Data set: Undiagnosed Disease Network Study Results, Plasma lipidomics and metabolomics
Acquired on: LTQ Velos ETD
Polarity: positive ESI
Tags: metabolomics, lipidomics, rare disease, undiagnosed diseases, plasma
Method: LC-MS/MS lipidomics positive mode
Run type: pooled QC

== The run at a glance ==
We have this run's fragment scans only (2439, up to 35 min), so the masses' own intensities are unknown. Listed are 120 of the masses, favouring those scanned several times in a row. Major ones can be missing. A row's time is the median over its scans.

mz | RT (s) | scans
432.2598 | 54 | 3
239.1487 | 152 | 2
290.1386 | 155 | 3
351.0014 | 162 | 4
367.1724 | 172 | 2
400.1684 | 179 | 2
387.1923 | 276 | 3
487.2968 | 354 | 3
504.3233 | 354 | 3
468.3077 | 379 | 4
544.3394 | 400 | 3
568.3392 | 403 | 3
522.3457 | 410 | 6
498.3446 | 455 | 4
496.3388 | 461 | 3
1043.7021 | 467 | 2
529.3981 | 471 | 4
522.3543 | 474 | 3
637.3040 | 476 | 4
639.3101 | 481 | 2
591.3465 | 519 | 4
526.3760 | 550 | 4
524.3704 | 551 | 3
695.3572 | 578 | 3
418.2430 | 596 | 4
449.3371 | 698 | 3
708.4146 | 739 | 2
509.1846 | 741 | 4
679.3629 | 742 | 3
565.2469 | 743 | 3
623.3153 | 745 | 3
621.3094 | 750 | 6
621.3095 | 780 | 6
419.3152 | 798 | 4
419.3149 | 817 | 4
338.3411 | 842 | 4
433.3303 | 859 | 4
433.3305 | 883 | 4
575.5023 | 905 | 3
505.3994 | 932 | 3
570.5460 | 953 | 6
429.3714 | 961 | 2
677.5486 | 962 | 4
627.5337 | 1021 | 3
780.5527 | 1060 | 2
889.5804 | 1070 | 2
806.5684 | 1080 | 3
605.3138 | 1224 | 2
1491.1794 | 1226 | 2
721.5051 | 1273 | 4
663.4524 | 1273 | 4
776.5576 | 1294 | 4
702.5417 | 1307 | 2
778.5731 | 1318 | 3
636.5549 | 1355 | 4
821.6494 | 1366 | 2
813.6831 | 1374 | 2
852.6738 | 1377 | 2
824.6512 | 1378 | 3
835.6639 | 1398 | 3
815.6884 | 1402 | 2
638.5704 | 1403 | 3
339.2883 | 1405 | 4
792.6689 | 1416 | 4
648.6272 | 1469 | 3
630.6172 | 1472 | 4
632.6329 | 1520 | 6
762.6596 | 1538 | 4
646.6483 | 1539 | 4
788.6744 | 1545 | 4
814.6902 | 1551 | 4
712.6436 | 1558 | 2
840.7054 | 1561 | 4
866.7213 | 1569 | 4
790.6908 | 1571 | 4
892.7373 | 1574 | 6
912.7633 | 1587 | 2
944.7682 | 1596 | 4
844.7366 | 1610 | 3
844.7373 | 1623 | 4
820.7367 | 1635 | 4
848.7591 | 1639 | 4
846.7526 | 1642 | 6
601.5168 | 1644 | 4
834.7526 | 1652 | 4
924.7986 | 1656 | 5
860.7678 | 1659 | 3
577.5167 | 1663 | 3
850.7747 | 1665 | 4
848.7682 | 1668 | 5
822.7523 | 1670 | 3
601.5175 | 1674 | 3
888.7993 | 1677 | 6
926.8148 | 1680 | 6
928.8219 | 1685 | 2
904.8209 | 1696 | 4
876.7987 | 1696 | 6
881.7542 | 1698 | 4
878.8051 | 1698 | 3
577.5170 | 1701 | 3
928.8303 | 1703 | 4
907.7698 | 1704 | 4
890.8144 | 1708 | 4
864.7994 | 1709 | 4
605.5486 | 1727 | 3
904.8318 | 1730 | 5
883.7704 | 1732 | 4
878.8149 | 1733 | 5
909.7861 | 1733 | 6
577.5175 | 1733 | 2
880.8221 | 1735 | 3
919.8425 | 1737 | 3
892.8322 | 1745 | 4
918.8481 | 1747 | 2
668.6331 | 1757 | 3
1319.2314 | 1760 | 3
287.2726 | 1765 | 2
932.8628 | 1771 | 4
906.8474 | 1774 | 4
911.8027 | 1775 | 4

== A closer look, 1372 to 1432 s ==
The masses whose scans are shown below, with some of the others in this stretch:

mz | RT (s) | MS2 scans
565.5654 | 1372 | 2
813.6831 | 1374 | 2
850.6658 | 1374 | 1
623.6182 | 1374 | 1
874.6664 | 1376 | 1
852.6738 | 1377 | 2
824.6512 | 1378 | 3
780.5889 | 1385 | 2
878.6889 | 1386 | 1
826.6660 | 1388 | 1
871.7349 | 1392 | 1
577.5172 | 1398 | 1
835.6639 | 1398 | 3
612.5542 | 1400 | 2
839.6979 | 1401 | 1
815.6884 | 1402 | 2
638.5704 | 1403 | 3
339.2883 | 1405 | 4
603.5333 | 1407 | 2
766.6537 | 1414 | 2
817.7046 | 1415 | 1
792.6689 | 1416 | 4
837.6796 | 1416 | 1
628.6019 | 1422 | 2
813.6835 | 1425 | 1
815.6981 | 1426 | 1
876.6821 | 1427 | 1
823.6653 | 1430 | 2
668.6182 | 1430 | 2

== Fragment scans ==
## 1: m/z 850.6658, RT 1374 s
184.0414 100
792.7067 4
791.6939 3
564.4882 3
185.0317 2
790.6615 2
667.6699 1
The ion is C50H93NO7P+. A better scan would help confirm this. Much of the strong signal is not assigned to this ion.

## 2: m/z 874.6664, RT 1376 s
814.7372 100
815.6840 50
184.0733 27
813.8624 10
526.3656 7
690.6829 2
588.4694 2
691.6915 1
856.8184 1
Best ion formula, uncertain: C52H93NO7P+. A better scan would help confirm this.

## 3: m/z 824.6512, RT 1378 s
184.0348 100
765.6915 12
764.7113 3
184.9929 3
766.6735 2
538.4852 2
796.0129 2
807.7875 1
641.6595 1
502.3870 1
Best ion formula, uncertain: C48H91NO7P+. A better scan would help confirm this. Much of the strong signal is not assigned to this ion.

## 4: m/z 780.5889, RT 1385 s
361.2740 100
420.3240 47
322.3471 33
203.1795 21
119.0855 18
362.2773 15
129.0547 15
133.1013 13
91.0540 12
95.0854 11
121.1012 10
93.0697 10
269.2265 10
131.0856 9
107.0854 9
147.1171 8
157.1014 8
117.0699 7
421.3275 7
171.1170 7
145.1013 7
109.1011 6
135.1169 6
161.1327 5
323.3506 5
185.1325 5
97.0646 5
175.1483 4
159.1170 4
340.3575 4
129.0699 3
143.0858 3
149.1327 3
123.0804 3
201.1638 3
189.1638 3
The ion is C45H83NO7P+. Likely class: Glycerophospholipids.
Annotated peaks:
361.2740: C23H37O3+
322.3471: C22H44N+
269.2265: C20H29+
203.1795: C15H23+
185.1325: C14H17+
175.1483: C13H19+
171.1170: C13H15+
161.1327: C12H17+
159.1170: C12H15+
157.1014: C12H13+
147.1171: C11H15+
145.1013: C11H13+
135.1169: C10H15+
133.1013: C10H13+
131.0856: C10H11+
129.0547: C6H9O3+
121.1012: C9H13+
119.0855: C9H11+
117.0699: C9H9+
109.1011: C8H13+
107.0854: C8H11+
97.0646: C6H9O+
95.0854: C7H11+
93.0697: C7H9+
91.0540: C7H7+

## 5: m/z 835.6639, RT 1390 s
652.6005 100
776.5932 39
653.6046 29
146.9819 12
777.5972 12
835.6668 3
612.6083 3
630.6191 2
Likely formula C47H93N2O6P ([M+Na]+, ion C47H93N2NaO6P+). Likely class: Sphingolipids.
Annotated peaks:
835.6668: C47H93N2NaO6P+ precursor
776.5932: C44H84NNaO6P+ (loss of C3H9N)
146.9819: C2H5NaO4P+

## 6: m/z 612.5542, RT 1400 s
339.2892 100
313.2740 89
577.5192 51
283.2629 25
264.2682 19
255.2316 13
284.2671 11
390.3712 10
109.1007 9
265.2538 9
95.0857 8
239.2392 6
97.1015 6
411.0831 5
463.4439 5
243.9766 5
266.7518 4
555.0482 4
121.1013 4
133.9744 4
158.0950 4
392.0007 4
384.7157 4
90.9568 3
The fragments point to diacylglycerol: DG 16:0_18:1, C37H70O5, [M+NH4]+. Double-bond positions are not determined.
Annotated peaks:
577.5192: C37H69O4+ (loss of H2O + NH3)
339.2892: C21H39O3+
313.2740: C19H37O3+
283.2629: C18H35O2+
264.2682: C18H34N+
255.2316: C16H31O2+
109.1007: C8H13+
97.1015: C7H13+
95.0857: C7H11+

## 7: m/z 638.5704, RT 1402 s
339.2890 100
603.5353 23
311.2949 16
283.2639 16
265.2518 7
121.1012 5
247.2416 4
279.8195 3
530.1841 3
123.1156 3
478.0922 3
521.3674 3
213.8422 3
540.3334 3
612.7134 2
The fragments point to diacylglycerol: DG 18:1_18:1, C39H72O5, [M+NH4]+.
Annotated peaks:
603.5353: C39H71O4+ (loss of H2O + NH3)
339.2890: C21H39O3+
311.2949: C20H39O2+
283.2639: C18H35O2+
265.2518: C18H33O+
121.1012: C9H13+

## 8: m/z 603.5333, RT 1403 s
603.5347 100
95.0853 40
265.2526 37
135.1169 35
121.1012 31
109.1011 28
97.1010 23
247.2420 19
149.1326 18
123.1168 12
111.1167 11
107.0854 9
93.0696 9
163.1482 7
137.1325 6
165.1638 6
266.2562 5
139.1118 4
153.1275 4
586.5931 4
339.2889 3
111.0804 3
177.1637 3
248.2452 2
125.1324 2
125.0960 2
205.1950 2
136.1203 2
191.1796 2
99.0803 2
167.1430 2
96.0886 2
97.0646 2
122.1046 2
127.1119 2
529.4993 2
The ion is C39H71O4+. Likely class: Glycerolipids.
Annotated peaks:
603.5347: C39H71O4+ precursor
339.2889: C21H39O3+
265.2526: C18H33O+
247.2420: C18H31+
205.1950: C15H25+
191.1796: C14H23+
177.1637: C13H21+
167.1430: C11H19O+
165.1638: C12H21+
163.1482: C12H19+
153.1275: C10H17O+
149.1326: C11H17+
139.1118: C9H15O+
137.1325: C10H17+
135.1169: C10H15+
127.1119: C8H15O+
125.1324: C9H17+
125.0960: C8H13O+
123.1168: C9H15+
121.1012: C9H13+
111.1167: C8H15+
111.0804: C7H11O+
109.1011: C8H13+
107.0854: C8H11+
99.0803: C6H11O+
97.1010: C7H13+
97.0646: C6H9O+
95.0853: C7H11+
93.0696: C7H9+

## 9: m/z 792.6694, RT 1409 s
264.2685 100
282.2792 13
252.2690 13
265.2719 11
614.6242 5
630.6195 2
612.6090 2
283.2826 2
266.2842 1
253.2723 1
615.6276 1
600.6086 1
Probably HexCer 42:2;O2, C48H91NO8, as [M+H-H2O]+.
Annotated peaks:
614.6242: C42H80NO+ (loss of C6H10O6)
282.2792: C18H36NO+
264.2685: C18H34N+
252.2690: C17H34N+

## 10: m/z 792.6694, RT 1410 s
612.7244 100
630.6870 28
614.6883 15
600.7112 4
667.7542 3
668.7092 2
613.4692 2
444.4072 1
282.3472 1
The ion is C48H90NO7+. A better scan would help confirm this. Much of the strong signal is not assigned to this ion.

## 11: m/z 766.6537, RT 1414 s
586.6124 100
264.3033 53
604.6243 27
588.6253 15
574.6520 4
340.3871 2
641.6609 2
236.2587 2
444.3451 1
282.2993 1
The ion is C46H88NO7+. A better scan would help confirm this.

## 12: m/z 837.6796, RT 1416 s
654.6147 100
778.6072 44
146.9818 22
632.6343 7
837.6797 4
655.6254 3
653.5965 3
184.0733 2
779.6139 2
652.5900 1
Probably SM 42:1;O2, C47H95N2O6P, as [M+Na]+.
Annotated peaks:
837.6797: C47H95N2NaO6P+ precursor
778.6072: C44H86NNaO6P+ (loss of C3H9N)
632.6343: C42H82NO2+
146.9818: C2H5NaO4P+

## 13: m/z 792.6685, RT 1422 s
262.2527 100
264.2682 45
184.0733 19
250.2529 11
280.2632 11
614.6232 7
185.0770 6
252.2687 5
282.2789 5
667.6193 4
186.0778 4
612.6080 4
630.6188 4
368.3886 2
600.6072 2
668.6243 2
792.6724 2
Tentatively the lipid HexCer 42:2;O2 (C48H91NO8, [M+H-H2O]+).
Annotated peaks:
792.6724: C48H90NO7+ precursor
614.6232: C42H80NO+ (loss of C6H10O6)
282.2789: C18H36NO+
280.2632: C18H34NO+
264.2682: C18H34N+
262.2527: C18H32N+
252.2687: C17H34N+
250.2529: C17H32N+

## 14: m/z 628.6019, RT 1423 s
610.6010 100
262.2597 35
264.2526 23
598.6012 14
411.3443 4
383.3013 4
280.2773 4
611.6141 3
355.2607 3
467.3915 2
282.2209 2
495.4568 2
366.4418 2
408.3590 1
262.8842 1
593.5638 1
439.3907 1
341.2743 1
The ion is C42H78NO2+. A better scan would help confirm this. Much of the strong signal is not assigned to this ion.

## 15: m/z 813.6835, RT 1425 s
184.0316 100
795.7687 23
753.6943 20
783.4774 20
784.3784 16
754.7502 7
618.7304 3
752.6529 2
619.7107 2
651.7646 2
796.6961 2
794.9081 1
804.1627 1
Probably SM 42:2;O2, C47H93N2O6P, as [M+H]+. A better scan would help confirm this.

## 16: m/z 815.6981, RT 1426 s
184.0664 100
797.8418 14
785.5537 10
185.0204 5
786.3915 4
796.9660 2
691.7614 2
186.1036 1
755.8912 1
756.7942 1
Best ion formula, uncertain: C47H96N2O6P+.

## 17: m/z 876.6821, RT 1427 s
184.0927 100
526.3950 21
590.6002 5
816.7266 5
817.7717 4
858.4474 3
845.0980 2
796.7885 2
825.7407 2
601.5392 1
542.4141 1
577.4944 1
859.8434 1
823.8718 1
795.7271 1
Best ion formula, uncertain: C52H95NO7P+. A better scan would help confirm this.

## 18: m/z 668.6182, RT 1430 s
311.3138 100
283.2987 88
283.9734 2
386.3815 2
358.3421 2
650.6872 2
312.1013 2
Best ion formula, uncertain: C41H82NO5+.

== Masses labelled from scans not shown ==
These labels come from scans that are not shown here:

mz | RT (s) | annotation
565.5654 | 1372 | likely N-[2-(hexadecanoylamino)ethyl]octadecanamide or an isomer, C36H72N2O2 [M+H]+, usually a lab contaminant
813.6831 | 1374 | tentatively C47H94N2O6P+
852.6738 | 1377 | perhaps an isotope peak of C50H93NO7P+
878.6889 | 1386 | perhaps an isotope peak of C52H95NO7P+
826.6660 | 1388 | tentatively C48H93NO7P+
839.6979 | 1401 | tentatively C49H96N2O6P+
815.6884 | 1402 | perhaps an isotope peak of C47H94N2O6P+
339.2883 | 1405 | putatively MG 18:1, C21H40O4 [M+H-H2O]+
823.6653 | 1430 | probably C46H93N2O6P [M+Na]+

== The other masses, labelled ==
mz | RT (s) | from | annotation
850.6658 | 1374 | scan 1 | probably C50H93NO7P+ (the spectrum may be mixed)
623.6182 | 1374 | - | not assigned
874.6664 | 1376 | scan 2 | tentatively C52H93NO7P+
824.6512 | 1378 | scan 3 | tentatively C48H91NO7P+ (the spectrum may be mixed)
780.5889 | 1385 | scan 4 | C45H83NO7P+
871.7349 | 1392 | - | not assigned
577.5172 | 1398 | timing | probably [M+H-H2O]+ of the molecule that gives 612.5542 (DG 16:0_18:1)
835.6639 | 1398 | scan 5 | probably C47H93N2O6P [M+Na]+
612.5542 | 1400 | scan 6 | DG 16:0_18:1, C37H70O5 [M+NH4]+
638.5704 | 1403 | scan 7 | DG 18:1_18:1, C39H72O5 [M+NH4]+
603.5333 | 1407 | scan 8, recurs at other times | C39H71O4+ (perhaps background, or a peak's tail)
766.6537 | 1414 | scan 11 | probably C46H88NO7+
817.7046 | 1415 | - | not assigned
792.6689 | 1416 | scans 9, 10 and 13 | likely HexCer 42:2;O2, C48H91NO8 [M+H-H2O]+
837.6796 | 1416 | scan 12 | likely SM 42:1;O2, C47H95N2O6P [M+Na]+
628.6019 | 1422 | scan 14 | probably C42H78NO2+ (the spectrum may be mixed)
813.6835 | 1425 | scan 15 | likely SM 42:2;O2, C47H93N2O6P [M+H]+
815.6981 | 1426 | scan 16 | tentatively C47H96N2O6P+
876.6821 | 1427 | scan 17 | tentatively C52H95NO7P+
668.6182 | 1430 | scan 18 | tentatively C41H82NO5+

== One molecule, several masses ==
- At 1400 s, 2 masses probably come from one molecule, DG 16:0_18:1 (C37H70O5): 612.5542 [M+NH4]+ and 577.5172 [M+H-H2O]+.